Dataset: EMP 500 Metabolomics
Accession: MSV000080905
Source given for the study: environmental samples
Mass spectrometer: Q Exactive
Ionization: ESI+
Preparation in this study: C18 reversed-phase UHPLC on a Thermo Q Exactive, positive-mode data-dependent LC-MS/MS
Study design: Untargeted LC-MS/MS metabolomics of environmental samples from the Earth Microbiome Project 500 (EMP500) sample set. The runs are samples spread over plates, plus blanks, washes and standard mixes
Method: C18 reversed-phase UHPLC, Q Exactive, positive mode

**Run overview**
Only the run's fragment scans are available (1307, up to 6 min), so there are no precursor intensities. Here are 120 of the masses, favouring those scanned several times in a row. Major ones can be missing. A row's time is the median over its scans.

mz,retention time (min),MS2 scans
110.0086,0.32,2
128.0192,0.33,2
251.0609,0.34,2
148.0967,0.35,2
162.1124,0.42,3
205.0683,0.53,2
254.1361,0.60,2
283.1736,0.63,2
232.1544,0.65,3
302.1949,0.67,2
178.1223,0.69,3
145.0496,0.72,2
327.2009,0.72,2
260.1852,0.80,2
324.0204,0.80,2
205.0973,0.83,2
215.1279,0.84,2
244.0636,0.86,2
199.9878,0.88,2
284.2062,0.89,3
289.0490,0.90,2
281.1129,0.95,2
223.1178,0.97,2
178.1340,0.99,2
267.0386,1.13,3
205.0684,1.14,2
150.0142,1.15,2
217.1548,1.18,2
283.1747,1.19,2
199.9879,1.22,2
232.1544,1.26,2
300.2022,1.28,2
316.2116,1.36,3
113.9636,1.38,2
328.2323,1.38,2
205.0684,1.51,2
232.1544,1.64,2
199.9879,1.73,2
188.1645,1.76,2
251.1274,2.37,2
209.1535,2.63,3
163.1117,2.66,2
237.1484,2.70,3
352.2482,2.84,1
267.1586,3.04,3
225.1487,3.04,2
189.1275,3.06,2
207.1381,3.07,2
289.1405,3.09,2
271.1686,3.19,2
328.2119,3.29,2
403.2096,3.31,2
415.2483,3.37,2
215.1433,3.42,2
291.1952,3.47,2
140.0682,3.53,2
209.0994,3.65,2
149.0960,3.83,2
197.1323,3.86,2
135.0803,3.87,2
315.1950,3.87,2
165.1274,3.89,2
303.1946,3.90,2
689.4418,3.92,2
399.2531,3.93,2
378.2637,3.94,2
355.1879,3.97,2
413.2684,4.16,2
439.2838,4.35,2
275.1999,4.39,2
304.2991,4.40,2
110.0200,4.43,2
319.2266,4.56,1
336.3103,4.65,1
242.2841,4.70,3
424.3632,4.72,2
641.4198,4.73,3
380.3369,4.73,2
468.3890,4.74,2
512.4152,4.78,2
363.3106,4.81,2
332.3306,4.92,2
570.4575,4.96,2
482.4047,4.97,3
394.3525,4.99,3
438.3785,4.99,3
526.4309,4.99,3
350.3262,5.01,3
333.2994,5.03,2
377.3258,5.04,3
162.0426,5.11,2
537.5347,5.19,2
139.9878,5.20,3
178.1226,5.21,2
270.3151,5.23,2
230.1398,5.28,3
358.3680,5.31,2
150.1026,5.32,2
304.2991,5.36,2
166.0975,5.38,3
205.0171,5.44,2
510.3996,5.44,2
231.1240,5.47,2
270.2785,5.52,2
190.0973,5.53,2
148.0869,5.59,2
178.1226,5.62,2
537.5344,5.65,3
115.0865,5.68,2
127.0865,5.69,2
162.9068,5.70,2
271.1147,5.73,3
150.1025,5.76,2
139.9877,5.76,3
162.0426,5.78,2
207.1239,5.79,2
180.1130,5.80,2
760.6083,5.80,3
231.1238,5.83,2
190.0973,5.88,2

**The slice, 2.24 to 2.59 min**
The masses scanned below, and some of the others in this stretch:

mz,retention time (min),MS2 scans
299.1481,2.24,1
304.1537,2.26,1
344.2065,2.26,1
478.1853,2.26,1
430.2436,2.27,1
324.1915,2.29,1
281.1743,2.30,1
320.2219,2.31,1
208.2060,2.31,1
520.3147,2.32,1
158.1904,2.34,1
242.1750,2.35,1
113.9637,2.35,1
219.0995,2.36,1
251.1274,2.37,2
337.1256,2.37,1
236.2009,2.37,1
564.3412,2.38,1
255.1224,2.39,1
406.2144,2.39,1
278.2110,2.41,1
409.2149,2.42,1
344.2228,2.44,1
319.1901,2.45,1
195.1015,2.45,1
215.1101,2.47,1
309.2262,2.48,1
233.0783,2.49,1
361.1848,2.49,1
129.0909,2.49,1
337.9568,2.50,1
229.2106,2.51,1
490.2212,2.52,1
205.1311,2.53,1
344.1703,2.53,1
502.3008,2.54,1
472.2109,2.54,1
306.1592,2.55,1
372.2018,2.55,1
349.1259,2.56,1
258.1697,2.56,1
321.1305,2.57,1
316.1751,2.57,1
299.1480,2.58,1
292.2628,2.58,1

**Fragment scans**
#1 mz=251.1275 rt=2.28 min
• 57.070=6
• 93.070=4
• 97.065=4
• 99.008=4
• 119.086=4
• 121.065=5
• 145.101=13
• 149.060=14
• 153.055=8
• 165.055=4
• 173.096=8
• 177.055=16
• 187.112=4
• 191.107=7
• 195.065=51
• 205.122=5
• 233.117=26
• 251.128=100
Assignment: Likely formula C14H18O4 ([M+H]+, ion C14H19O4+). Confidence 0.92.
Fragment ions: 57.070: C4H9+; 93.070: C7H9+; 97.065: C6H9O+; 99.008: C4H3O3+; 119.086: C9H11+; 121.065: C8H9O+; 145.101: C11H13+; 149.060: C9H9O2+; 153.055: C8H9O3+; 165.055: C9H9O3+; 173.096: C12H13O+; 177.055: C10H9O3+; 187.112: C13H15O+; 191.107: C12H15O2+; 195.065: C10H11O4+; 205.122: C13H17O2+; 233.117: C14H17O3+; 251.128: C14H19O4+ precursor

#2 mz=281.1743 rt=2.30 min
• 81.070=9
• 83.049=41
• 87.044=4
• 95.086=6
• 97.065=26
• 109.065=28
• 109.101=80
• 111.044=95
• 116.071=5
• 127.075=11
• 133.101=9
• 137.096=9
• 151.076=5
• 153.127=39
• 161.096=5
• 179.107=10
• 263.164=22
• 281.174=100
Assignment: Ion formula C16H25O4+; adduct and structure open. Confidence 0.99.
Fragment ions: 81.070: C6H9+; 83.049: C5H7O+; 95.086: C7H11+; 97.065: C6H9O+; 109.065: C7H9O+; 109.101: C8H13+; 111.044: C6H7O2+; 127.075: C7H11O2+; 133.101: C10H13+; 137.096: C9H13O+; 151.076: C9H11O2+; 153.127: C10H17O+; 161.096: C11H13O+; 179.107: C11H15O2+; 263.164: C16H23O3+; 281.174: C16H25O4+ precursor

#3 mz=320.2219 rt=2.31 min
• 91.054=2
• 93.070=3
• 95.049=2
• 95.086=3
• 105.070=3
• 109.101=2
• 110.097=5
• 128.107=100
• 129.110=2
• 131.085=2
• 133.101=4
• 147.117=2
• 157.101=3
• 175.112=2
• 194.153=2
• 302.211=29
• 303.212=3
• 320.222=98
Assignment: Ion formula C19H30NO3+; adduct and structure open. Confidence 1.00.
Fragment ions: 110.097: C7H12N+; 128.107: C7H14NO+; 133.101: C10H13+; 302.211: C19H28NO2+; 320.222: C19H30NO3+ precursor

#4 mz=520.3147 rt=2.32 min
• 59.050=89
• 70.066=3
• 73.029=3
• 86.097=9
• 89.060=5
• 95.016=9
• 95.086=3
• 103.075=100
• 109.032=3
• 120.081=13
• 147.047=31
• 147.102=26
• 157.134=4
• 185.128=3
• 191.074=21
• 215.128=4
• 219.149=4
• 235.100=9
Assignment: By mass alone: 147.102 C7H15O3+, 120.081 C8H10N+, 103.075 C5H11O2+, 86.097 C5H12N+, 59.050 C3H7O+.

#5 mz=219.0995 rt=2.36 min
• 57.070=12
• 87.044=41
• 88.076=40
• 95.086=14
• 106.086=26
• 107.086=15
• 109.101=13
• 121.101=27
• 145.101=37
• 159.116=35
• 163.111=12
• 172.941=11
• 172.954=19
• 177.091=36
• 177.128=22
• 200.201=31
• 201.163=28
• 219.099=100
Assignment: By mass alone: 159.116 C12H15+, 145.101 C11H13+, 121.101 C9H13+, 109.101 C8H13+, 107.086 C8H11+, 95.086 C7H11+, 88.076 C4H10NO+, 87.044 C4H7O2+, 57.070 C4H9+.

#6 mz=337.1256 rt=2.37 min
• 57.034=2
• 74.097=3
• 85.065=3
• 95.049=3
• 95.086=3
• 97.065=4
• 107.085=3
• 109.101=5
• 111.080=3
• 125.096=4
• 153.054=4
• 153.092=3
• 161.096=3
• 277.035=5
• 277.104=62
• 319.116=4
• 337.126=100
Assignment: Best ion formula, uncertain: C15H22NaO7+. Confidence 0.79.
Fragment ions: 85.065: C5H9O+; 95.049: C6H7O+; 95.086: C7H11+; 97.065: C6H9O+; 107.085: C8H11+; 109.101: C8H13+; 111.080: C7H11O+; 125.096: C8H13O+; 153.054: C8H9O3+; 153.092: C9H13O2+; 161.096: C11H13O+; 277.104: C13H18NaO5+; 319.116: C15H20NaO6+; 337.126: C15H22NaO7+ precursor

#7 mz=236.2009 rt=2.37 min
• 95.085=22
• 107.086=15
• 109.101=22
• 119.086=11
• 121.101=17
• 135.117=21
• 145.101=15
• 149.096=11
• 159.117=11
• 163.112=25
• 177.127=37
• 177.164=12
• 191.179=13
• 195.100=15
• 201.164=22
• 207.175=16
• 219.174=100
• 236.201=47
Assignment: Ion formula C15H26NO+; adduct and structure open. Confidence 1.00.
Fragment ions: 95.085: C7H11+; 107.086: C8H11+; 109.101: C8H13+; 119.086: C9H11+; 121.101: C9H13+; 135.117: C10H15+; 149.096: C10H13O+; 159.117: C12H15+; 163.112: C11H15O+; 177.127: C12H17O+; 177.164: C13H21+; 191.179: C14H23+; 201.164: C15H21+; 207.175: C14H23O+; 219.174: C15H23O+; 236.201: C15H26NO+ precursor

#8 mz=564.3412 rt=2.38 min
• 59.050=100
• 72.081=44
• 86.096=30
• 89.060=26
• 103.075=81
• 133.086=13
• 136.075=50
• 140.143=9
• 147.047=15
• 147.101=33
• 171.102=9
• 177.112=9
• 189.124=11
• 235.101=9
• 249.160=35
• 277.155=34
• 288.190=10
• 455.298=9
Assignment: By mass alone: 171.102 C9H15O3+, 140.143 C9H18N+, 103.075 C5H11O2+, 89.060 C4H9O2+, 86.096 C5H12N+, 72.081 C4H10N+, 59.050 C3H7O+.

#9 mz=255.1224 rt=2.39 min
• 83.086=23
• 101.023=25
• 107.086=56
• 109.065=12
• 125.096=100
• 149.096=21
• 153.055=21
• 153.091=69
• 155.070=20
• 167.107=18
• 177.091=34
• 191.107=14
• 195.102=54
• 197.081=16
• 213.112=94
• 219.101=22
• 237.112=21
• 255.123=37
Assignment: Likely formula C13H18O5 ([M+H]+, ion C13H19O5+). Confidence 0.77.
Fragment ions: 83.086: C6H11+; 101.023: C4H5O3+; 107.086: C8H11+; 109.065: C7H9O+; 125.096: C8H13O+; 149.096: C10H13O+; 153.055: C8H9O3+; 153.091: C9H13O2+; 155.070: C8H11O3+; 167.107: C10H15O2+; 177.091: C11H13O2+; 191.107: C12H15O2+; 195.102: C11H15O3+; 197.081: C10H13O4+; 213.112: C11H17O4+; 219.101: C13H15O3+; 237.112: C13H17O4+; 255.123: C13H19O5+ precursor

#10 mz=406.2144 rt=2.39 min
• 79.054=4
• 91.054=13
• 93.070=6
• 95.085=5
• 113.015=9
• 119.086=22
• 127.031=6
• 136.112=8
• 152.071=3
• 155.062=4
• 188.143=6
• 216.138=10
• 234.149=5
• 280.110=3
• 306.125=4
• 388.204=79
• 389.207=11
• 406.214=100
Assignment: Likely formula C23H32ClNO3 ([M+H]+, ion C23H33ClNO3+). Confidence 0.91.
Chance of each structure for C23H32ClNO3 [M+H]+: halichlorine, CC1C=CC(O)C=C(Cl)CCOC(=O)C2=CCC3CCCC4(CCCC14)N3C2, p=0.19; none of these, p=0.81
Fragment ions: 79.054: C6H7+; 91.054: C7H7+; 93.070: C7H9+; 95.085: C7H11+; 113.015: C6H6Cl+; 119.086: C9H11+; 127.031: C7H8Cl+; 136.112: C9H14N+; 155.062: C9H12Cl+; 188.143: C13H18N+; 216.138: C14H18NO+; 234.149: C14H20NO2+; 306.125: C17H21ClNO2+; 388.204: C23H31ClNO2+; 406.214: C23H33ClNO3+ precursor

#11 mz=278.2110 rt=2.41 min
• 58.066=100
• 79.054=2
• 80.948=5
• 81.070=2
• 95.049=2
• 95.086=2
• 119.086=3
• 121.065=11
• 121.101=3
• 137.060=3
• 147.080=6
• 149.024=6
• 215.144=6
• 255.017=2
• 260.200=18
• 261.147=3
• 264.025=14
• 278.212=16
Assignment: Tentative: Venlafaxine (C17H27NO2, [M+H]+), CN(C)CC(c1ccc(OC)cc1)C1(O)CCCCC1, or a close isomer. Ambiguous: Zenidolol (Cc1ccc(OCC(O)C(C)NC(C)C)c2c1CCC2) fits too.
Fragment ions: 58.066: C3H8N+; 121.065: C8H9O+; 147.080: C10H11O+; 215.144: C15H19O+; 260.200: C17H26NO+; 278.212: C17H28NO2+ precursor

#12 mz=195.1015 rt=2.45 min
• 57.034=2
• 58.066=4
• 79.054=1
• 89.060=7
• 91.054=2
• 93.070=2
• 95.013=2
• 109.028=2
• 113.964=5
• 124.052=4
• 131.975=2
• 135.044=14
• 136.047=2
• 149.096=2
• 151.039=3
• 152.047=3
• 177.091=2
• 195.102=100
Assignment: Likely formula C11H14O3 ([M+H]+, ion C11H15O3+). Confidence 0.97.
Fragment ions: 57.034: C3H5O+; 79.054: C6H7+; 91.054: C7H7+; 93.070: C7H9+; 95.013: C5H3O2+; 109.028: C6H5O2+; 124.052: C7H8O2+•; 135.044: C8H7O2+; 149.096: C10H13O+; 151.039: C8H7O3+; 152.047: C8H8O3+•; 177.091: C11H13O2+; 195.102: C11H15O3+ precursor

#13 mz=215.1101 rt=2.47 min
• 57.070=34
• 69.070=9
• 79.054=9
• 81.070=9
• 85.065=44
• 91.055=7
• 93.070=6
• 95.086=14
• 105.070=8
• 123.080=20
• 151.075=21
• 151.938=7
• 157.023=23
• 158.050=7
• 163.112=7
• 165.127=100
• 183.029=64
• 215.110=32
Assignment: By mass alone: 165.127 C11H17O+, 123.080 C8H11O+, 95.086 C7H11+, 93.070 C7H9+, 85.065 C5H9O+, 81.070 C6H9+, 79.054 C6H7+, 69.070 C5H9+, 57.070 C4H9+.

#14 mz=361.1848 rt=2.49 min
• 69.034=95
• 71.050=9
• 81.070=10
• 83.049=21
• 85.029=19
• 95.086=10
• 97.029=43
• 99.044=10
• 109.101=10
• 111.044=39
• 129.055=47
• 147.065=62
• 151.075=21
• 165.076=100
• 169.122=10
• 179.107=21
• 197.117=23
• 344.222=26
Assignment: Best ion formula, uncertain: C17H29O8+. Confidence 0.76.
Fragment ions: 69.034: C4H5O+; 71.050: C4H7O+; 81.070: C6H9+; 83.049: C5H7O+; 85.029: C4H5O2+; 95.086: C7H11+; 97.029: C5H5O2+; 99.044: C5H7O2+; 109.101: C8H13+; 111.044: C6H7O2+; 129.055: C6H9O3+; 147.065: C6H11O4+; 151.075: C9H11O2+; 165.076: C6H13O5+; 169.122: C10H17O2+; 179.107: C11H15O2+; 197.117: C11H17O3+

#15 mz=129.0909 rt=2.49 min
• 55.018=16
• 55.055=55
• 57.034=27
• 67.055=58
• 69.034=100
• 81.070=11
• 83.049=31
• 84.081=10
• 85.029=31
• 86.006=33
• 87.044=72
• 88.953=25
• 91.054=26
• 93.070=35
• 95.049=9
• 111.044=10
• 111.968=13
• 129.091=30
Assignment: Likely formula C7H12O2 ([M+H]+, ion C7H13O2+). Confidence 0.85.
Fragment ions: 55.018: C3H3O+; 55.055: C4H7+; 57.034: C3H5O+; 67.055: C5H7+; 69.034: C4H5O+; 81.070: C6H9+; 83.049: C5H7O+; 85.029: C4H5O2+; 87.044: C4H7O2+; 93.070: C7H9+; 95.049: C6H7O+; 129.091: C7H13O2+ precursor

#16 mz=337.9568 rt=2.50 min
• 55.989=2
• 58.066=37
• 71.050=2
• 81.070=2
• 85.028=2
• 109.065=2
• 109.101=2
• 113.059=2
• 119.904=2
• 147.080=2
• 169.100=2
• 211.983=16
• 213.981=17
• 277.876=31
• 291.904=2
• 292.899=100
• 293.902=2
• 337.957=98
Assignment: Reads as inorganic or metal-containing ion. Confidence 0.80.

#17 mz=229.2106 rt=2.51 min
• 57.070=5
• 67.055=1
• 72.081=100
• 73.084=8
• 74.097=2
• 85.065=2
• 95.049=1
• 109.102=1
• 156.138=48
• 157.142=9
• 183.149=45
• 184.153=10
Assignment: Ion formula C12H26N3O+; adduct and structure open. What was isolated is the M+1 isotope of that ion. Confidence 0.94.

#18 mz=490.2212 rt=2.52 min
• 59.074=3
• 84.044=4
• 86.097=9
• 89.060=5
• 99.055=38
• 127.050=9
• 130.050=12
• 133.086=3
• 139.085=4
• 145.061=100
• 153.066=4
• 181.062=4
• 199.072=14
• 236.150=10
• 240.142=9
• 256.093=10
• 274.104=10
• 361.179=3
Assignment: Best ion formula, uncertain: C21H36N3O8S+. This ion alone may not settle the call. Confidence 0.78.
Fragment ions: 84.044: C4H6NO+; 86.097: C5H12N+; 89.060: C4H9O2+; 99.055: C4H7N2O+; 127.050: C5H7N2O2+; 130.050: C5H8NO3+; 145.061: C5H9N2O3+; 153.066: C7H9N2O2+; 181.062: C8H9N2O3+; 199.072: C8H11N2O4+; 236.150: C10H22NO5+; 240.142: C13H22NOS+; 256.093: C10H14N3O5+; 274.104: C10H16N3O6+

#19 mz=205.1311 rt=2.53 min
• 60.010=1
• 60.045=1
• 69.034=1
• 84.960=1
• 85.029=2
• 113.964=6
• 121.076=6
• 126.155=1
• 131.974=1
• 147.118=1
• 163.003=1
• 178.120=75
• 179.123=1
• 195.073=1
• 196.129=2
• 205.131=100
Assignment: Ion formula C10H18N2NaO+; adduct and structure open. Confidence 0.94.
Fragment ions: 121.076: C7H9N2+; 178.120: C9H17NNaO+; 205.131: C10H18N2NaO+ precursor

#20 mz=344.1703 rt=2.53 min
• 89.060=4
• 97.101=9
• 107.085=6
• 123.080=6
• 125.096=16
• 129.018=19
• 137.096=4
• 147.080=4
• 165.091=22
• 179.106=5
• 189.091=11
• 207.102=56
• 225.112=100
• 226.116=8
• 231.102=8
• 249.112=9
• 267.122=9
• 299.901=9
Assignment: Likely formula C16H22O7 ([M+NH4]+, ion C16H26NO7+). Confidence 0.98.
Fragment ions: 97.101: C7H13+; 107.085: C8H11+; 123.080: C8H11O+; 125.096: C8H13O+; 129.018: C5H5O4+; 165.091: C10H13O2+; 179.106: C11H15O2+; 189.091: C12H13O2+; 207.102: C12H15O3+; 225.112: C12H17O4+; 231.102: C14H15O3+; 249.112: C14H17O4+; 267.122: C14H19O5+

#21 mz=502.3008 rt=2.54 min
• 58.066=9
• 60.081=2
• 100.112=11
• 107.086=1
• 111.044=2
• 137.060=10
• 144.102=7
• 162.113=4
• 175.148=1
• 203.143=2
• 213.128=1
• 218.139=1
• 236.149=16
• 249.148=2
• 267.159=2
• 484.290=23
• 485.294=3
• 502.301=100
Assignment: Best ion formula, uncertain: C25H44NO9+. Confidence 0.64.
Fragment ions: 58.066: C3H8N+; 60.081: C3H10N+; 100.112: C6H14N+; 107.086: C8H11+; 111.044: C6H7O2+; 137.060: C8H9O2+; 144.102: C7H14NO2+; 162.113: C7H16NO3+; 175.148: C13H19+; 203.143: C14H19O+; 213.128: C15H17O+; 218.139: C10H20NO4+; 236.149: C10H22NO5+; 249.148: C15H21O3+; 267.159: C15H23O4+; 484.290: C25H42NO8+; 502.301: C25H44NO9+ precursor

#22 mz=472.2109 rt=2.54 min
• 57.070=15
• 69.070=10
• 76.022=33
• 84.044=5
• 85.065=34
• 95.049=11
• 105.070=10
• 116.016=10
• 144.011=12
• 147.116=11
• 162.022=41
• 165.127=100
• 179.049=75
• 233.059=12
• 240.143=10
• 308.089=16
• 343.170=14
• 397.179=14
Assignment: Likely formula C21H33N3O7S ([M+H]+, ion C21H34N3O7S+). Confidence 0.80. Likely class: Carboxylic acids and derivatives.
Fragment ions: 57.070: C4H9+; 69.070: C5H9+; 76.022: C2H6NS+; 84.044: C4H6NO+; 85.065: C5H9O+; 95.049: C6H7O+; 105.070: C8H9+; 116.016: C4H6NOS+; 144.011: C5H6NO2S+; 147.116: C11H15+; 162.022: C5H8NO3S+; 165.127: C11H17O+; 240.143: C13H22NOS+; 308.089: C15H16O7+•; 343.170: C16H27N2O4S+; 397.179: C19H29N2O5S+

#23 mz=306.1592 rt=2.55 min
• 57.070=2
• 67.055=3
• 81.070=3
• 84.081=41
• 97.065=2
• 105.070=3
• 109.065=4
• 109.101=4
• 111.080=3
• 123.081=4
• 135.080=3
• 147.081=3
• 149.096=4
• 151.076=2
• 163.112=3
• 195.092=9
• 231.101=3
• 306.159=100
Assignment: By mass alone: 149.096 C10H13O+, 123.081 C8H11O+, 109.101 C8H13+, 105.070 C8H9+, 97.065 C6H9O+, 84.081 C5H10N+, 81.070 C6H9+, 67.055 C5H7+, 57.070 C4H9+.

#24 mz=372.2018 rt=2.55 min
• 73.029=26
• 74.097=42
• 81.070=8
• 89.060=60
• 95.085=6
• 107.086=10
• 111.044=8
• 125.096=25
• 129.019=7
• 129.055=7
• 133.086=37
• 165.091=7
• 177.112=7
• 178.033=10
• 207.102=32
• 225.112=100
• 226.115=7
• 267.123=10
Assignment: Best ion formula, uncertain: C18H30NO7+. Confidence 0.58.
Fragment ions: 73.029: C3H5O2+; 74.097: C4H12N+; 81.070: C6H9+; 89.060: C4H9O2+; 95.085: C7H11+; 107.086: C8H11+; 111.044: C6H7O2+; 125.096: C8H13O+; 129.019: C5H5O4+; 129.055: C6H9O3+; 133.086: C6H13O3+; 165.091: C10H13O2+; 177.112: C8H17O4+; 207.102: C12H15O3+; 225.112: C12H17O4+; 267.123: C14H19O5+

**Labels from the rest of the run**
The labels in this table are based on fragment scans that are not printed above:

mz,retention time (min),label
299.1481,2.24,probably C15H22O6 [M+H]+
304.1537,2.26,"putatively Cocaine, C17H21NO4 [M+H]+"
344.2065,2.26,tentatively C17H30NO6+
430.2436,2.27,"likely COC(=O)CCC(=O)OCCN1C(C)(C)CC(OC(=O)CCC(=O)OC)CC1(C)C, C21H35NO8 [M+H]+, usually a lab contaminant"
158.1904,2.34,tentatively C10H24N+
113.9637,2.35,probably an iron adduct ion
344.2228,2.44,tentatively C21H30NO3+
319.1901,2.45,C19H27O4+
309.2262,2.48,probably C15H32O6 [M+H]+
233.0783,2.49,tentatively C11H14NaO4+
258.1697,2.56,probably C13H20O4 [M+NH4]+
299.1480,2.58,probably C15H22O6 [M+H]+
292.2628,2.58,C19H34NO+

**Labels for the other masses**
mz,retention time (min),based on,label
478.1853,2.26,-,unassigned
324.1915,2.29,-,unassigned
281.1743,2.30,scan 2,C16H25O4+
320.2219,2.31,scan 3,C19H30NO3+
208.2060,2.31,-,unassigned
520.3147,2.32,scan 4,unassigned
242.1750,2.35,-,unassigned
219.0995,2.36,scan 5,unassigned
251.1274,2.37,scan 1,probably C14H18O4 [M+H]+
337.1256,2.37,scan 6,tentatively C15H22NaO7+
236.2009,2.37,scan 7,C15H26NO+
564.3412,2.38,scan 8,unassigned
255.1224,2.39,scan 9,probably C13H18O5 [M+H]+
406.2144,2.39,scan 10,probably C23H32ClNO3 [M+H]+
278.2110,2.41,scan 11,"tentatively Venlafaxine or an isomer, C17H27NO2 [M+H]+"
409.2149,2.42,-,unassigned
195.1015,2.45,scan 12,probably C11H14O3 [M+H]+
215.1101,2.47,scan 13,unassigned
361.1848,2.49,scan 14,tentatively C17H29O8+
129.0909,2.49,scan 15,probably C7H12O2 [M+H]+
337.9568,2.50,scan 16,probably an inorganic or metal-containing ion
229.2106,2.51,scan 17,perhaps an isotope peak of C12H26N3O+
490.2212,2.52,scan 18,tentatively C21H36N3O8S+
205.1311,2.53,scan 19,C10H18N2NaO+
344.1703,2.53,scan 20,probably C16H22O7 [M+NH4]+
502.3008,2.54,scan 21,tentatively C25H44NO9+
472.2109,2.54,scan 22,probably C21H33N3O7S [M+H]+
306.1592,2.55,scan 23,unassigned
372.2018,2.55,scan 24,tentatively C18H30NO7+
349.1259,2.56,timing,probably [M+Na]+ of the molecule that gives 344.1703 (C16H22O7)
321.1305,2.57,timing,probably [M+Na]+ of the molecule that gives 299.1480 (C15H22O6)
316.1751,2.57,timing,probably [M+NH4]+ of the molecule that gives 299.1480 (C15H22O6)

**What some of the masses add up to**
- At 2.53 min, 2 masses probably come from one molecule, C16H22O7: 344.1703 [M+NH4]+ and 349.1259 [M+Na]+.
- At 2.58 min, 3 masses probably come from one molecule, C15H22O6: 299.1480 [M+H]+, 321.1305 [M+Na]+ and 316.1751 [M+NH4]+.